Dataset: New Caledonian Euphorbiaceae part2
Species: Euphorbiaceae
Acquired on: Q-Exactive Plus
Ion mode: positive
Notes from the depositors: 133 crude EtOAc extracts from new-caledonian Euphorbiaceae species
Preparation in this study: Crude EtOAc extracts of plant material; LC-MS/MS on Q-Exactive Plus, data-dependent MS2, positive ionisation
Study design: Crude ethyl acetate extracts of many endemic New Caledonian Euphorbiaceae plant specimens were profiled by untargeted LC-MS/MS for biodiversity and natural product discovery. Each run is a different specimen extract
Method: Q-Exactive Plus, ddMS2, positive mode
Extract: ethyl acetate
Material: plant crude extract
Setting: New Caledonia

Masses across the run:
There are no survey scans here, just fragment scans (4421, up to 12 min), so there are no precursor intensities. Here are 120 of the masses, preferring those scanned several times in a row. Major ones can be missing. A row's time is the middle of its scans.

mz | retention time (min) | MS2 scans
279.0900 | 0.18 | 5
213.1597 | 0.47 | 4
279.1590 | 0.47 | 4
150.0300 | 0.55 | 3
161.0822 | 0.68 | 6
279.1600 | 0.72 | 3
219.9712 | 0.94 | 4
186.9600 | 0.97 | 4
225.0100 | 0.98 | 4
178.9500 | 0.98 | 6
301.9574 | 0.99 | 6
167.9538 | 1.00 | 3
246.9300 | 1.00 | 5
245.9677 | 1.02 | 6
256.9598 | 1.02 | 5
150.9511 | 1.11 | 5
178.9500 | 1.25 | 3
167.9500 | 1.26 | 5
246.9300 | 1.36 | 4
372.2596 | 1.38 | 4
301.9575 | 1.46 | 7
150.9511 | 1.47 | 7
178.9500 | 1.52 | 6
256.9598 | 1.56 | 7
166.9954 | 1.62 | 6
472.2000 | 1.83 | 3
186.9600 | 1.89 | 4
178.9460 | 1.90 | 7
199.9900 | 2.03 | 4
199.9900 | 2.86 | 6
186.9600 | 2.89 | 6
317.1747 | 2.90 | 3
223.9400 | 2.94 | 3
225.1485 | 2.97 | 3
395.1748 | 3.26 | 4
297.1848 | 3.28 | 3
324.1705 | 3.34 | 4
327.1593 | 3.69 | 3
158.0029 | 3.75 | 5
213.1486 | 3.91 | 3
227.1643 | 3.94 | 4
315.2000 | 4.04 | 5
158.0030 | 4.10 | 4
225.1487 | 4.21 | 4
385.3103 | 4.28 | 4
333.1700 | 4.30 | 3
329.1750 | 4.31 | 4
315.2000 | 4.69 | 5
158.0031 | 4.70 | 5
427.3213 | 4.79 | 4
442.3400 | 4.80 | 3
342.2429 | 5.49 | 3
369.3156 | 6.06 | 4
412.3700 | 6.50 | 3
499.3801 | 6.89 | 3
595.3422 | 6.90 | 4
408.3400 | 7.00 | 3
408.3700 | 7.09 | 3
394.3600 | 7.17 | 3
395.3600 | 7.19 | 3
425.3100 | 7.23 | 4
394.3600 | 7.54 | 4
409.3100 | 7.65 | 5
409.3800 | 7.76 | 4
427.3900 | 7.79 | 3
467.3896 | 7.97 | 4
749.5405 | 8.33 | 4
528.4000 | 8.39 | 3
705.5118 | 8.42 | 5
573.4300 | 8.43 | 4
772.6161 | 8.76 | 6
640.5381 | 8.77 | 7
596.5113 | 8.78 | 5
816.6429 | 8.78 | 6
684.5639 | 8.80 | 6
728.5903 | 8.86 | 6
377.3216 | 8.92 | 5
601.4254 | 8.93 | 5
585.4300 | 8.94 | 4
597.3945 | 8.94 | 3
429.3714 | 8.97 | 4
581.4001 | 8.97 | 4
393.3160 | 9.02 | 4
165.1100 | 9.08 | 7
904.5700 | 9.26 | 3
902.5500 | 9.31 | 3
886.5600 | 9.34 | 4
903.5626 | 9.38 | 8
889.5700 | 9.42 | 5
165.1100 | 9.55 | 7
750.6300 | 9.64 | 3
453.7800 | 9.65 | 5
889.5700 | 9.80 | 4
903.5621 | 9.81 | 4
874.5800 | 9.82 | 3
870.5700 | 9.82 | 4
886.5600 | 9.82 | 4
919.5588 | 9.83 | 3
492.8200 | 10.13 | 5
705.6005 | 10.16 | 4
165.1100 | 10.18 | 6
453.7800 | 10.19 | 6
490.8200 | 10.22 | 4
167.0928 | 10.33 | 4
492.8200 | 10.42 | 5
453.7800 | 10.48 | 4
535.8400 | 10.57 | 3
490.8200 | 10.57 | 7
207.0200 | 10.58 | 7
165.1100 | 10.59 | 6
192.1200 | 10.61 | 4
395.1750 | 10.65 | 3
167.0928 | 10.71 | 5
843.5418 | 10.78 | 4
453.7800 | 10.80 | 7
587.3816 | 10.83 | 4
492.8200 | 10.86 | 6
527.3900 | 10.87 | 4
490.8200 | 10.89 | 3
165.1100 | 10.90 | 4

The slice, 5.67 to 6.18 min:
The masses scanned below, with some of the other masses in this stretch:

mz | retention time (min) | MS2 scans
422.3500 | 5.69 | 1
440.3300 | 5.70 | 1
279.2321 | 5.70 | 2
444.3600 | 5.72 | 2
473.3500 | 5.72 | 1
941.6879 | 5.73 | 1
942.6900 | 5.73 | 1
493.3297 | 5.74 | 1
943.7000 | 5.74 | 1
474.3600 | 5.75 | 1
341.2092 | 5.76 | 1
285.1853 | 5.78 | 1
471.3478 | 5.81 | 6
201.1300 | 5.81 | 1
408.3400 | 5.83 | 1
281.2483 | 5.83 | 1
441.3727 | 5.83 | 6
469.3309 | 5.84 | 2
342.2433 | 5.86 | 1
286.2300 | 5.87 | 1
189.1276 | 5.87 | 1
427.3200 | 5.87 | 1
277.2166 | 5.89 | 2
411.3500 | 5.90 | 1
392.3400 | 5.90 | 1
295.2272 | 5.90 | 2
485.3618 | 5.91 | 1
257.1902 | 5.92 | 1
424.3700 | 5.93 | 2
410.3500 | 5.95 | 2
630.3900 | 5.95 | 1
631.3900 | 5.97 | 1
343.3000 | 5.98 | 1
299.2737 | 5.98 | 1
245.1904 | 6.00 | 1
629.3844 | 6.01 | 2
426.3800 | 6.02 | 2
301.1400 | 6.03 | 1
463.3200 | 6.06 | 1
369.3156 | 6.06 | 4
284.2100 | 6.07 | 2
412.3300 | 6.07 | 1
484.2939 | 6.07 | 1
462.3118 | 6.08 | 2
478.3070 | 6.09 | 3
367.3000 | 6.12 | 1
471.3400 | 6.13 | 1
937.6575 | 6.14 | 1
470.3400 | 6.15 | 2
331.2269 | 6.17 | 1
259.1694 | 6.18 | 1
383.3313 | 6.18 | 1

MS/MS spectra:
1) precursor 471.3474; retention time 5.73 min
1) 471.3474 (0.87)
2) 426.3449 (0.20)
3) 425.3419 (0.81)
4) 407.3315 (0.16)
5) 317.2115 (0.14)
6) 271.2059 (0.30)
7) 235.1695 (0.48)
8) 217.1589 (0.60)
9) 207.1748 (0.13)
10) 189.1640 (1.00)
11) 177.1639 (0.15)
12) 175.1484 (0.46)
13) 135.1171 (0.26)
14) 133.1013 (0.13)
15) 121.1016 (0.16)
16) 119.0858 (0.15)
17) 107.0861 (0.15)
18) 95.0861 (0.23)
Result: Level 3: C30H46O4 | [M+H]+ | Enoxolone or isomer | CC1(C(=O)O)CCC2(C)CCC3(C)C(=C2C1)CC(=O)C1C2(C)CCC(O)C(C)(C)C2CCC13C Alternative with the same formula: CC1(C(=O)O)CCC2(C)CCC3(C)C(=CC(=O)C4C5(C)CCC(O)C(C)(C)C5CCC43C)C2C1.
Fragment ions:
471.3474 precursor
425.3419 C29H45O2+
407.3315 C29H43O+
317.2115 C20H29O3+
271.2059 C19H27O+
235.1695 C15H23O2+
217.1589 C15H21O+
207.1748 C14H23O+
189.1640 C14H21+
177.1639 C13H21+
175.1484 C13H19+
119.0858 C9H11+
107.0861 C8H11+
95.0861 C7H11+

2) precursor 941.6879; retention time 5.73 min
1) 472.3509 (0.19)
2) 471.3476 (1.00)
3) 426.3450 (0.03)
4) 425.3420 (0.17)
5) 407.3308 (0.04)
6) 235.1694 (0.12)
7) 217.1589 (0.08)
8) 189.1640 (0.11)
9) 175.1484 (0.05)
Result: The ion at 471.3476 would be the monomer if this is a proton-bound dimer. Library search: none. No formula scored well.

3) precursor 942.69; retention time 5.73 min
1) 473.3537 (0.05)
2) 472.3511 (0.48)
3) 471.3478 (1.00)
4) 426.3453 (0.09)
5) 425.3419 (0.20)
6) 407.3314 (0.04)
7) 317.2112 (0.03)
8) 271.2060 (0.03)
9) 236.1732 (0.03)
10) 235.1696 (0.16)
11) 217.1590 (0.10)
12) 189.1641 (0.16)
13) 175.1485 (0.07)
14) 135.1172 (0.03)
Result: Ion formula C60H93O8+; adduct and structure open. The selected precursor is its M+1 isotope peak. Estimated probability 0.91.

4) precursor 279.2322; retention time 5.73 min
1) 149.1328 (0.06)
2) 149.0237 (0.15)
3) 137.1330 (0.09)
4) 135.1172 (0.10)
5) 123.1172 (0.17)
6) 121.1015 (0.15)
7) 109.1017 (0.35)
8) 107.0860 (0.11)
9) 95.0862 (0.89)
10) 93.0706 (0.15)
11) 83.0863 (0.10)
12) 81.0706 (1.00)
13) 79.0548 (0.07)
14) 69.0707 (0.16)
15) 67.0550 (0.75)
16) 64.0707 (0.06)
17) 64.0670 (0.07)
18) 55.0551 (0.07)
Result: C18H32O3, seen as [M+H-H2O]+: FA 18:2;O. Compound class: fatty acid.
Fragment ions:
149.1328 C11H17+
137.1330 C10H17+
109.1017 C8H13+
107.0860 C8H11+
95.0862 C7H11+
93.0706 C7H9+
83.0863 C6H11+
81.0706 C6H9+
79.0548 C6H7+
69.0707 C5H9+
67.0550 C5H7+
55.0551 C4H7+

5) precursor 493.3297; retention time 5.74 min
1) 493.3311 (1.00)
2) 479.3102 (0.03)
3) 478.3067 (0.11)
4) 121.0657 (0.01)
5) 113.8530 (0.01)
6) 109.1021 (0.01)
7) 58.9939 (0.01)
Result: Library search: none. No formula scored well. Small ions: 121.0657 C8H9O+, 109.1021 C8H13+.

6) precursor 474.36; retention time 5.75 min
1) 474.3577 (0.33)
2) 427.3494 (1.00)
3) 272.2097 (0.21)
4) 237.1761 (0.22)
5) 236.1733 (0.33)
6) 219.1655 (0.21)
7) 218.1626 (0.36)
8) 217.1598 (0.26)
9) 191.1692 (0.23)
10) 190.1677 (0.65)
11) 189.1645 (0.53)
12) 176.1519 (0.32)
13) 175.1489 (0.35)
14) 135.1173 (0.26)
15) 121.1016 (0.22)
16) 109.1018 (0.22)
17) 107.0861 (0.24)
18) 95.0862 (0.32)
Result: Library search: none. No formula scored well. Small ions: 109.1018 C8H13+, 107.0861 C8H11+, 95.0862 C7H11+.

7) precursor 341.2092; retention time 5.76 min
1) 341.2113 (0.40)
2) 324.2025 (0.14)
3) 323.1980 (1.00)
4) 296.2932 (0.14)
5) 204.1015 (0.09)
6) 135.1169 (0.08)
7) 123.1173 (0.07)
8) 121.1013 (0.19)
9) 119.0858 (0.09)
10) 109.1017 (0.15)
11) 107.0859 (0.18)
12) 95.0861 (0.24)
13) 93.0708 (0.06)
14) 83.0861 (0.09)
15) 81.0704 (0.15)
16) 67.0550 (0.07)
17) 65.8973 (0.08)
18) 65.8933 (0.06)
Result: Comes out with scan 4, and together they fit one molecule, C18H32O3, as [M+H-H2O]+ there and [M+2Na-H]+ here. Going by this scan only: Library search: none. No formula scored well. Small ions: 119.0858 C9H11+, 109.1017 C8H13+, 107.0859 C8H11+, 95.0861 C7H11+, 93.0708 C7H9+, 83.0861 C6H11+, 81.0704 C6H9+, 67.0550 C5H7+.

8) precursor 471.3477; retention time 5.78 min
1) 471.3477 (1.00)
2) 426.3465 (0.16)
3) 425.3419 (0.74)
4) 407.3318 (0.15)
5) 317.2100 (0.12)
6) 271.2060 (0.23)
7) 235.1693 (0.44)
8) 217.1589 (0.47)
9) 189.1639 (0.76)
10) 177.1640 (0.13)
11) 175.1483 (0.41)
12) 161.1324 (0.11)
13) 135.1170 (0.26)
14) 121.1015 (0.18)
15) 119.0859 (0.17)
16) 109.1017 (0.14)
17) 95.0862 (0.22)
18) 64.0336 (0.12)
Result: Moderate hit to enoxolone, CC1(C(=O)O)CCC2(C)CCC3(C)C(=CC(=O)C4C5(C)CCC(O)C(C)(C)C5CCC43C)C2C1; C30H46O4 as [M+H]+. The formula is firmer than the structure. Alternative with the same formula: CC1(C(=O)O)CCC2(C)CCC3(C)C(=C2C1)CC(=O)C1C2(C)CCC(O)C(C)(C)C2CCC13C. Belongs to Lipids and lipid-like molecules / Prenol lipids.
Fragment ions:
471.3477 precursor
425.3419 C29H45O2+
407.3318 C29H43O+
317.2100 C20H29O3+
271.2060 C19H27O+
235.1693 C15H23O2+
217.1589 C15H21O+
189.1639 C14H21+
177.1640 C13H21+
175.1483 C13H19+
161.1324 C12H17+
119.0859 C9H11+
109.1017 C8H13+
95.0862 C7H11+

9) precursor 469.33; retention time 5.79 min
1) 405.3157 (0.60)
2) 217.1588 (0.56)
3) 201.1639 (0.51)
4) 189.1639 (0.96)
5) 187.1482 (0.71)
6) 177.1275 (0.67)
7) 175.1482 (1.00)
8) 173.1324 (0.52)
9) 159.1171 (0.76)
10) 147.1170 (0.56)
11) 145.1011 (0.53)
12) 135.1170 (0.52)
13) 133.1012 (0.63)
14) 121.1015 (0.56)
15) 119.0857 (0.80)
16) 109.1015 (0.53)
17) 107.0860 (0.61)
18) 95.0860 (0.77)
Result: C30H44O4, [M+H]+: CC1(C(=O)O)CCC2(C)CCC3(C)C(=C2C1)CC(=O)C1C2(C)CCC(=O)C(C)(C)C2CCC13C or an isomer (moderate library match).
Fragment ions:
217.1588 C15H21O+
189.1639 C14H21+
187.1482 C14H19+
177.1275 C12H17O+
175.1482 C13H19+
173.1324 C13H17+
119.0857 C9H11+
109.1015 C8H13+
107.0860 C8H11+
95.0860 C7H11+

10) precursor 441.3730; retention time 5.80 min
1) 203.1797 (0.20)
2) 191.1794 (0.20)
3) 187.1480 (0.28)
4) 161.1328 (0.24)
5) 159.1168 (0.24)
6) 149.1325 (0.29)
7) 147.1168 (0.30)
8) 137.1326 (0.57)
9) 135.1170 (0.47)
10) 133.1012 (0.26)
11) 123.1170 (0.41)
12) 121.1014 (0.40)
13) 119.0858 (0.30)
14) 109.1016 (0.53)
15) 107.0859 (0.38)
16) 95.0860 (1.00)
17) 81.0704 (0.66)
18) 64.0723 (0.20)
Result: C30H48O2, [M+H]+: 22-Hydoxy-2-hopen-1-one or an isomer (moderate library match). CC(C)(O)C1CCC2(C)C1CCC1(C)C2CCC2C3(C)C(=O)C=CC(C)(C)C3CCC21C.
Fragment ions:
203.1797 C15H23+
191.1794 C14H23+
187.1480 C14H19+
161.1328 C12H17+
149.1325 C11H17+
137.1326 C10H17+
119.0858 C9H11+
109.1016 C8H13+
107.0859 C8H11+
95.0860 C7H11+
81.0704 C6H9+

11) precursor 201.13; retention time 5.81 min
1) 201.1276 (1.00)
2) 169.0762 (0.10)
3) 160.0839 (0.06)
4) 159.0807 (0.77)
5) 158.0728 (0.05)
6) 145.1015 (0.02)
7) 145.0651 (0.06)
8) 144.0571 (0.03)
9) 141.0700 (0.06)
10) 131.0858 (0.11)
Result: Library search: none. No formula scored well.

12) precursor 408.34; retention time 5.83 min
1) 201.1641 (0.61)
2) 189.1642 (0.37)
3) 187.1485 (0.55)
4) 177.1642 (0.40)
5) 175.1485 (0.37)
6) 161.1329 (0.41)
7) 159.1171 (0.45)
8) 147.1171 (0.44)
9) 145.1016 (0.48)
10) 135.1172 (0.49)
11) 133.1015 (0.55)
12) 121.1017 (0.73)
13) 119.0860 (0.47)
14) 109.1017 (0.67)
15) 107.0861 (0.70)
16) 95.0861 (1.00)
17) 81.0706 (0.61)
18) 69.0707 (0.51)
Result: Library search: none. No formula scored well. Small ions: 161.1329 C12H17+, 119.0860 C9H11+, 109.1017 C8H13+, 107.0861 C8H11+, 95.0861 C7H11+, 81.0706 C6H9+, 69.0707 C5H9+.

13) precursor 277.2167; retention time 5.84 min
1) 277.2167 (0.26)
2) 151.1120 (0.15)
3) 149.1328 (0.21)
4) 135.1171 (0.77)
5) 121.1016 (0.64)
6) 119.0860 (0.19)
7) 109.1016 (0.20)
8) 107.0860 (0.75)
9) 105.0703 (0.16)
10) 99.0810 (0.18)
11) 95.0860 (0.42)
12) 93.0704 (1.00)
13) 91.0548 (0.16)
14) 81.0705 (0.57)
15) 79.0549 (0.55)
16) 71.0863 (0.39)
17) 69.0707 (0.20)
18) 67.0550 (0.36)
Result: C18H30O3, seen as [M+H-H2O]+: FA 18:3;O. The places of the oxygens and of any double bond are not determined. Belongs to fatty acid.
Fragment ions:
277.2167 precursor
151.1120 C10H15O+
149.1328 C11H17+
119.0860 C9H11+
109.1016 C8H13+
107.0860 C8H11+
105.0703 C8H9+
99.0810 C6H11O+
95.0860 C7H11+
93.0704 C7H9+
91.0548 C7H7+
81.0705 C6H9+
79.0549 C6H7+
71.0863 C5H11+
69.0707 C5H9+
67.0550 C5H7+

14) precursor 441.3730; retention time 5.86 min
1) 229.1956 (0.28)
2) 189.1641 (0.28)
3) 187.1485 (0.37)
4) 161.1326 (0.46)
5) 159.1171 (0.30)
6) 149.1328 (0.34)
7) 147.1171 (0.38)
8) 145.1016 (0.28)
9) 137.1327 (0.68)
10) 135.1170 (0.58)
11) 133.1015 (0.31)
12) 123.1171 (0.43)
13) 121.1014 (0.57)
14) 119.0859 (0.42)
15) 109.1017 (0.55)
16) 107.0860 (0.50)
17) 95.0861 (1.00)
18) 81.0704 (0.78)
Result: C30H48O2, [M+H]+: 22-Hydoxy-2-hopen-1-one or an isomer (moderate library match). CC(C)(O)C1CCC2(C)C1CCC1(C)C2CCC2C3(C)C(=O)C=CC(C)(C)C3CCC21C Ambiguous: Soyaspongenol C (CC1(C)C=CC2(C)CCC3(C)C(=CCC4C5(C)CCC(O)C(C)(CO)C5CCC43C)C2C1) fits too.
Fragment ions:
189.1641 C14H21+
187.1485 C14H19+
161.1326 C12H17+
149.1328 C11H17+
137.1327 C10H17+
119.0859 C9H11+
109.1017 C8H13+
107.0860 C8H11+
95.0861 C7H11+
81.0704 C6H9+

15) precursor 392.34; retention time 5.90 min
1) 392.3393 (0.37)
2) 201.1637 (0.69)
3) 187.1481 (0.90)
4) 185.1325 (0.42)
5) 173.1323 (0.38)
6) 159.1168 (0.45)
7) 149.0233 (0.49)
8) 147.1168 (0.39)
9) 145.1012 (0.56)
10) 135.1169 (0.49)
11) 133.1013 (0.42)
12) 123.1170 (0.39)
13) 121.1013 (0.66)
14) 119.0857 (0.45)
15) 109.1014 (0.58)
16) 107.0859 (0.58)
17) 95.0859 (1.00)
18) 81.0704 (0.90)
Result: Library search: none. No formula scored well. Small ions: 173.1323 C13H17+, 119.0857 C9H11+, 109.1014 C8H13+, 107.0859 C8H11+, 95.0859 C7H11+, 81.0704 C6H9+.

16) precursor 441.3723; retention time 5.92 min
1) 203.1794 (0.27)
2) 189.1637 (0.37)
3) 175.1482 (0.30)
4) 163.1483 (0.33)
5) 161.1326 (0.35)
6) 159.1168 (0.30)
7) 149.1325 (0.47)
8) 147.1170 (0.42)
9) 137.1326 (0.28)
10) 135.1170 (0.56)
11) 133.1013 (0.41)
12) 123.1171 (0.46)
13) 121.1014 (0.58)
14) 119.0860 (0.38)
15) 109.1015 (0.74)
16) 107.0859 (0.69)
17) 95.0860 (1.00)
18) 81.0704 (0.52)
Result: Neutral formula C30H48O2 ([M+H]+); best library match 22-Hydoxy-2-hopen-1-one, SMILES CC(C)(O)C1CCC2(C)C1CCC1(C)C2CCC2C3(C)C(=O)C=CC(C)(C)C3CCC21C.
Fragment ions:
203.1794 C15H23+
189.1637 C14H21+
175.1482 C13H19+
163.1483 C12H19+
161.1326 C12H17+
149.1325 C11H17+
137.1326 C10H17+
119.0860 C9H11+
109.1015 C8H13+
107.0859 C8H11+
95.0860 C7H11+
81.0704 C6H9+

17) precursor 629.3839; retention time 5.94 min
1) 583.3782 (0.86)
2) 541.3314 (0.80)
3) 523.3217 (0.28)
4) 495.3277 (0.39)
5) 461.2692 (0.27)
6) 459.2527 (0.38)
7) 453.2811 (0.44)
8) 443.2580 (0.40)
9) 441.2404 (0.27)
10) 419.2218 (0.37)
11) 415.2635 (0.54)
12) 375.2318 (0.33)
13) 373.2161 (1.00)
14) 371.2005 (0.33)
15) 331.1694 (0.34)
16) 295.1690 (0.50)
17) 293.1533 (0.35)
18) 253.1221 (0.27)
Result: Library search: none. No formula scored well.

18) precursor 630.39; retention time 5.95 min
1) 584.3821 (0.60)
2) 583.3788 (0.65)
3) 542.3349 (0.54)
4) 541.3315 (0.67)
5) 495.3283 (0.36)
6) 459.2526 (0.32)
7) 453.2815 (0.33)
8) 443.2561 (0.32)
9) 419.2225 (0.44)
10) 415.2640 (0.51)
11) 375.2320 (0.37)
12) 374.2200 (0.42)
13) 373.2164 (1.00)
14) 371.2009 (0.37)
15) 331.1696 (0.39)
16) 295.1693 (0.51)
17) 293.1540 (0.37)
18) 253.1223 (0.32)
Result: Best ion formula, uncertain: C40H53O6+. The selected precursor is its M+1 isotope peak. Estimated probability 0.74.

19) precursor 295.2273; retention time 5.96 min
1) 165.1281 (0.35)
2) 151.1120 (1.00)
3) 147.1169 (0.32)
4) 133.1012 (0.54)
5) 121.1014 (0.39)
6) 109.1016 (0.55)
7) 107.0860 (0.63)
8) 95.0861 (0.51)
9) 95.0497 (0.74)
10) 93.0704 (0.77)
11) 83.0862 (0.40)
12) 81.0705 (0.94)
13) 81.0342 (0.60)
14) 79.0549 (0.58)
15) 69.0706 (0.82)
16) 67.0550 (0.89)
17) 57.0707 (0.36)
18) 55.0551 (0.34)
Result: Elutes with scan 13, and the two masses fit one molecule, C18H30O3, as [M+H-H2O]+ there and [M+H]+ here. C18H30O3, seen as [M+H]+: FA 18:3;O. Belongs to fatty acid.
Fragment ions:
165.1281 C11H17O+
151.1120 C10H15O+
109.1016 C8H13+
107.0860 C8H11+
95.0861 C7H11+
95.0497 C6H7O+
93.0704 C7H9+
83.0862 C6H11+
81.0705 C6H9+
81.0342 C5H5O+
79.0549 C6H7+
69.0706 C5H9+
67.0550 C5H7+
57.0707 C4H9+
55.0551 C4H7+

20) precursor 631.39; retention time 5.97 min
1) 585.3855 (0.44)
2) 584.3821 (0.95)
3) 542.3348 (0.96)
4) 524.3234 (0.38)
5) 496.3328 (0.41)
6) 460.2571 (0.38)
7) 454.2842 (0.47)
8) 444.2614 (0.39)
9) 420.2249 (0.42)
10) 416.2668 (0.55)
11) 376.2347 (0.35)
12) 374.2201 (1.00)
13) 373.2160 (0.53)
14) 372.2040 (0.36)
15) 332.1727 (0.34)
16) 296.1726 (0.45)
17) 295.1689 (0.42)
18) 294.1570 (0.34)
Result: Best ion formula, uncertain: C40H53O6+. The selected precursor is its M+2 isotope peak.

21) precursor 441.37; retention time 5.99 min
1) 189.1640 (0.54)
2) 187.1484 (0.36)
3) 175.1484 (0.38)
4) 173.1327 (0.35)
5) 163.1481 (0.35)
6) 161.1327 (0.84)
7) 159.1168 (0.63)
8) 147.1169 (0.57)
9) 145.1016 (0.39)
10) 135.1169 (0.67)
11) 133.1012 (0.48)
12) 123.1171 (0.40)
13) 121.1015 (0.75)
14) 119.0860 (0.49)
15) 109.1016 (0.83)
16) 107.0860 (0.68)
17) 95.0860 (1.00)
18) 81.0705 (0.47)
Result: Level 2: 22-Hydoxy-2-hopen-1-one | C30H48O2 | [M+H]+ | CC(C)(O)C1CCC2(C)C1CCC1(C)C2CCC2C3(C)C(=O)C=CC(C)(C)C3CCC21C Could also be Soyaspongenol C (CC1(C)C=CC2(C)CCC3(C)C(=CCC4C5(C)CCC(O)C(C)(CO)C5CCC43C)C2C1).
Fragment ions:
189.1640 C14H21+
187.1484 C14H19+
175.1484 C13H19+
173.1327 C13H17+
163.1481 C12H19+
161.1327 C12H17+
119.0860 C9H11+
109.1016 C8H13+
107.0860 C8H11+
95.0860 C7H11+
81.0705 C6H9+

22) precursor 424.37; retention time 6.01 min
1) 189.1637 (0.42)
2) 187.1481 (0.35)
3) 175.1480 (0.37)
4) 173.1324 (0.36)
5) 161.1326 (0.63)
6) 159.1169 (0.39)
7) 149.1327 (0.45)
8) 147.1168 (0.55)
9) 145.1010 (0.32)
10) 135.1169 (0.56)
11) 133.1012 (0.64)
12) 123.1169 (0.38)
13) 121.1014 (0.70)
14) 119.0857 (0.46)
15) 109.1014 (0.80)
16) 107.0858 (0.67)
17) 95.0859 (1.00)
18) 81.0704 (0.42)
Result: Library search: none. No formula scored well. Small ions: 173.1324 C13H17+, 161.1326 C12H17+, 149.1327 C11H17+, 119.0857 C9H11+, 109.1014 C8H13+, 107.0858 C8H11+, 95.0859 C7H11+, 81.0704 C6H9+.

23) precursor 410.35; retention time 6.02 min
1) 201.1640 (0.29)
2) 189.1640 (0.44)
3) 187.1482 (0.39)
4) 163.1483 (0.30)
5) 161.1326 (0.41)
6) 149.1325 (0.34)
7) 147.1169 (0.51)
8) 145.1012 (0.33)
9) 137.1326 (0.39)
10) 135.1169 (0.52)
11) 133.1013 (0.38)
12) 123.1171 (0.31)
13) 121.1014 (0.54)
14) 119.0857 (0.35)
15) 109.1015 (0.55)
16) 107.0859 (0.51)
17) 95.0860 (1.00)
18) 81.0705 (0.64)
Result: Ion formula C29H45O+; adduct and structure open. The selected precursor is its M+1 isotope peak. Estimated probability 0.97.

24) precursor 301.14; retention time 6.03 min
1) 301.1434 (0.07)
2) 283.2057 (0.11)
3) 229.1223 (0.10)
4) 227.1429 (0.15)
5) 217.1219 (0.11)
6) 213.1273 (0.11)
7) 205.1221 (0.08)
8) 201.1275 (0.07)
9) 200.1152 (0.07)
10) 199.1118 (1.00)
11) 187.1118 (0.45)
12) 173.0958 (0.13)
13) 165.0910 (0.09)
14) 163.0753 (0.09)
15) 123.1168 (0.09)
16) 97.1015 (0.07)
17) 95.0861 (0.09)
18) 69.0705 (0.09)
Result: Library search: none. No formula scored well. Small ions: 97.1015 C7H13+, 95.0861 C7H11+, 69.0705 C5H9+.

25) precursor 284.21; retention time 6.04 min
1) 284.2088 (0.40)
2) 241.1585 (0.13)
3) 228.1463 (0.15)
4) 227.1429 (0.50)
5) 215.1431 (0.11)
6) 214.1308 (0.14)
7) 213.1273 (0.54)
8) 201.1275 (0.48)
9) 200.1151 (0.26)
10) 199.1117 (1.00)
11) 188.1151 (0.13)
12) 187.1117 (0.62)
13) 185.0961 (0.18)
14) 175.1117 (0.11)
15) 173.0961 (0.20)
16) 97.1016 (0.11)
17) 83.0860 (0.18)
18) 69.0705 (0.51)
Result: Best ion formula, uncertain: C20H27O+. The selected precursor is its M+1 isotope peak. Estimated probability 0.86.

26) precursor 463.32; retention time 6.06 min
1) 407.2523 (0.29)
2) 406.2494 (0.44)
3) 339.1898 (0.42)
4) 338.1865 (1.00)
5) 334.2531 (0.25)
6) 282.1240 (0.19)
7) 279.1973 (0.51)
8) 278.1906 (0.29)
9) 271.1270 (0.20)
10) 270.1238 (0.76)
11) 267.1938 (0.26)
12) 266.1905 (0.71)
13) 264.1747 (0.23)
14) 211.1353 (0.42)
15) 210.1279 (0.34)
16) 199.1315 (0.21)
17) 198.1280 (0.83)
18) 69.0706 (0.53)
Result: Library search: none. No formula scored well. Small ions: 69.0706 C5H9+.

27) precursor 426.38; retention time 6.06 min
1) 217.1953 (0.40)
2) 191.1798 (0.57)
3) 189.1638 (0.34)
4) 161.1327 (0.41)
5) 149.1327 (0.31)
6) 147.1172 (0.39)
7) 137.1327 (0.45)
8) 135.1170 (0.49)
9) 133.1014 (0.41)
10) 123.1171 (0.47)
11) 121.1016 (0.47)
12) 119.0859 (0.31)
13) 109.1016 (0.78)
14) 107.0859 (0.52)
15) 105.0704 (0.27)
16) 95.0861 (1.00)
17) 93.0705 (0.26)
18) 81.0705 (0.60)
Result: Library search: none. No formula scored well. Small ions: 161.1327 C12H17+, 149.1327 C11H17+, 137.1327 C10H17+, 119.0859 C9H11+, 109.1016 C8H13+, 107.0859 C8H11+, 105.0704 C8H9+, 95.0861 C7H11+, 93.0705 C7H9+, 81.0705 C6H9+.

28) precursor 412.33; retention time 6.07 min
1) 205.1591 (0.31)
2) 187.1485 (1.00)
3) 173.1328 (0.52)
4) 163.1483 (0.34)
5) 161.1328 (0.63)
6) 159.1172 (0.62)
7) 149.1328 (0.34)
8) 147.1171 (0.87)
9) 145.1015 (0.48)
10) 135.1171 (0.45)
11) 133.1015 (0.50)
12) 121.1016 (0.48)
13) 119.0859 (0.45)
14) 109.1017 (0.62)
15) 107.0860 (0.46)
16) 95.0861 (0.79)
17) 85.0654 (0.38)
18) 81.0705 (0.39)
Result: Best ion formula, uncertain: C28H43O2+. The selected precursor is its M+1 isotope peak. Estimated probability 0.77.

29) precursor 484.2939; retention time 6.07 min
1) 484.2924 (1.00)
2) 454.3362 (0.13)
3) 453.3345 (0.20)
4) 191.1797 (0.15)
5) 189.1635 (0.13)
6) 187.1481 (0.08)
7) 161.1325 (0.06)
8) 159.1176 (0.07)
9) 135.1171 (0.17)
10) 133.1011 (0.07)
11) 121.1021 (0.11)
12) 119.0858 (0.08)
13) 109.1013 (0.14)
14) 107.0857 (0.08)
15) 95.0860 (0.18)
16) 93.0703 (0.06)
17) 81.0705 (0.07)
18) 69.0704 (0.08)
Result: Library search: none. No formula scored well. Small ions: 161.1325 C12H17+, 119.0858 C9H11+, 109.1013 C8H13+, 107.0857 C8H11+, 95.0860 C7H11+, 93.0703 C7H9+, 81.0705 C6H9+, 69.0704 C5H9+.

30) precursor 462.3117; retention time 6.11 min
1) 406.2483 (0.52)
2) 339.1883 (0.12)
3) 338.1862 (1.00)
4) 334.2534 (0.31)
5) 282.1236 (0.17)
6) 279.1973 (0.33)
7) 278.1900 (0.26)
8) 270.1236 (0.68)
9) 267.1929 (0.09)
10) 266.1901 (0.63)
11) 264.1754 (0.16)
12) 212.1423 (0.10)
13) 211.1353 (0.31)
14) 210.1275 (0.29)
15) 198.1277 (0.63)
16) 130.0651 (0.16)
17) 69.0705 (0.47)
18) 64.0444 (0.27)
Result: Formula C29H39N3O2, ion [M+H]+. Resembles echinulin (C=CC(C)(C)c1[nH]c2c(CC=C(C)C)cc(CC=C(C)C)cc2c1CC1NC(=O)C(C)NC1=O) but not peak for peak; possibly an isomer. Class: Organic acids and derivatives / Carboxylic acids and derivatives.
Fragment ions:
406.2483 C25H32N3O2+
338.1862 C20H24N3O2+
334.2534 C24H32N+
282.1236 C16H16N3O2+
279.1973 C20H25N+•
278.1900 C20H24N+
270.1236 C15H16N3O2+
266.1901 C19H24N+
264.1754 C19H22N+
211.1353 C15H17N+•
210.1275 C15H16N+
198.1277 C14H16N+
130.0651 C9H8N+

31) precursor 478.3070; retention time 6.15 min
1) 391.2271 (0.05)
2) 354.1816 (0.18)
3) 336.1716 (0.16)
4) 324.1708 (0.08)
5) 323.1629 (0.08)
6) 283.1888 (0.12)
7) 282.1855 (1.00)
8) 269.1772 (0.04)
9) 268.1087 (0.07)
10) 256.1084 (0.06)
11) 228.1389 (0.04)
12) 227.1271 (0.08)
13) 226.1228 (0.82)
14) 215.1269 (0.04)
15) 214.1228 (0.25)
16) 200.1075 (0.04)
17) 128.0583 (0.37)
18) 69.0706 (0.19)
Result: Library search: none. No formula scored well. Small ions: 69.0706 C5H9+.

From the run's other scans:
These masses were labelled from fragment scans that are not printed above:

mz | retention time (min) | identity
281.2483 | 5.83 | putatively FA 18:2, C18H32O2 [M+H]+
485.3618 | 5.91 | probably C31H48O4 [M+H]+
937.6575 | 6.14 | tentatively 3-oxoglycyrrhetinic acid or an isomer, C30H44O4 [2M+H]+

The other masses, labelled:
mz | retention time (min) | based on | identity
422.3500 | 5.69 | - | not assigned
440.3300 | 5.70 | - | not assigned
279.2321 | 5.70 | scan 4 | putatively FA 18:2;O, C18H32O3 [M+H-H2O]+
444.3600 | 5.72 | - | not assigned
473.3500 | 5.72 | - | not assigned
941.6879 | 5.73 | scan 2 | not assigned
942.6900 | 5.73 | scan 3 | perhaps an isotope peak of C60H93O8+
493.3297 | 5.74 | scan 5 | not assigned
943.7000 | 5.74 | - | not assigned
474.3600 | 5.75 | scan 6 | not assigned
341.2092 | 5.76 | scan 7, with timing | probably [M+2Na-H]+ of the molecule that gives 279.2321 (putatively FA 18:2;O)
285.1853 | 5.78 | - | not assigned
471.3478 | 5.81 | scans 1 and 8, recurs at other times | tentatively Enoxolone or an isomer, C30H46O4 [M+H]+ (perhaps background, or a peak's tail)
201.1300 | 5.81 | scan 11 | not assigned
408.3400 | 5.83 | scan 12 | not assigned
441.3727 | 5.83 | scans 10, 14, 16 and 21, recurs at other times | putatively 22-Hydoxy-2-hopen-1-one, C30H48O2 [M+H]+ (perhaps background, or a peak's tail)
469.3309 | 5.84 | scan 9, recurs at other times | tentatively CC1(C(=O)O)CCC2(C)CCC3(C)C(=C2C1)CC(=O)C1C2(C)CCC(=O)C(C)(C)C2CCC13C or an isomer, C30H44O4 [M+H]+ (perhaps background, or a peak's tail)
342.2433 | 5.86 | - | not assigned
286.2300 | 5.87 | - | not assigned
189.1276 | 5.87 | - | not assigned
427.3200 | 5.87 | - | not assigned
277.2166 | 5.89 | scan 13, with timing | probably [M+H-H2O]+ of the molecule that gives 295.2272 (putatively FA 18:3;O)
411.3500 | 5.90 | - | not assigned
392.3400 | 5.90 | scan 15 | not assigned
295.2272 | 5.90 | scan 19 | putatively FA 18:3;O, C18H30O3 [M+H]+
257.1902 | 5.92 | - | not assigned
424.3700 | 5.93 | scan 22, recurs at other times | not assigned (perhaps background, or a peak's tail)
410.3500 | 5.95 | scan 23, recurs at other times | perhaps an isotope peak of C29H45O+ (perhaps background, or a peak's tail)
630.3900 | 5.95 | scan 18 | perhaps an isotope peak of C40H53O6+
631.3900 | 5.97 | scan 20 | perhaps an isotope peak of C40H53O6+
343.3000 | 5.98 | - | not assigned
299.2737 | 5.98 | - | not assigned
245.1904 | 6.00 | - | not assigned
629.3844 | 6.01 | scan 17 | not assigned
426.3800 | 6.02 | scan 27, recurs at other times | not assigned (perhaps background, or a peak's tail)
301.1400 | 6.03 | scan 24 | not assigned
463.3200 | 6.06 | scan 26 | not assigned
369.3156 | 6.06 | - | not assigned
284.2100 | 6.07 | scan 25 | perhaps an isotope peak of C20H27O+
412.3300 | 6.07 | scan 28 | perhaps an isotope peak of C28H43O2+
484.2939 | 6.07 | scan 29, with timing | probably [M+Na]+ of the molecule that gives 462.3118 (tentatively echinulin or an isomer)
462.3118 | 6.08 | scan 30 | tentatively echinulin or an isomer, C29H39N3O2 [M+H]+
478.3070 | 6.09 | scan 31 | not assigned
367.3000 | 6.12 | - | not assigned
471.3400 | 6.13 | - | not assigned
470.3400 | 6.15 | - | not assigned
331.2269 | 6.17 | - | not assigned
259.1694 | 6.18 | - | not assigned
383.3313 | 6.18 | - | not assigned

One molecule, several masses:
- At 5.70 min, 2 masses probably come from one molecule, putatively FA 18:2;O (C18H32O3): 279.2321 [M+H-H2O]+ and 341.2092 [M+2Na-H]+.
- At 5.90 min, 2 masses probably come from one molecule, putatively FA 18:3;O (C18H30O3): 295.2272 [M+H]+ and 277.2166 [M+H-H2O]+.
- At 6.08 min, 2 masses probably come from one molecule, tentatively echinulin or an isomer (C29H39N3O2): 462.3118 [M+H]+ and 484.2939 [M+Na]+.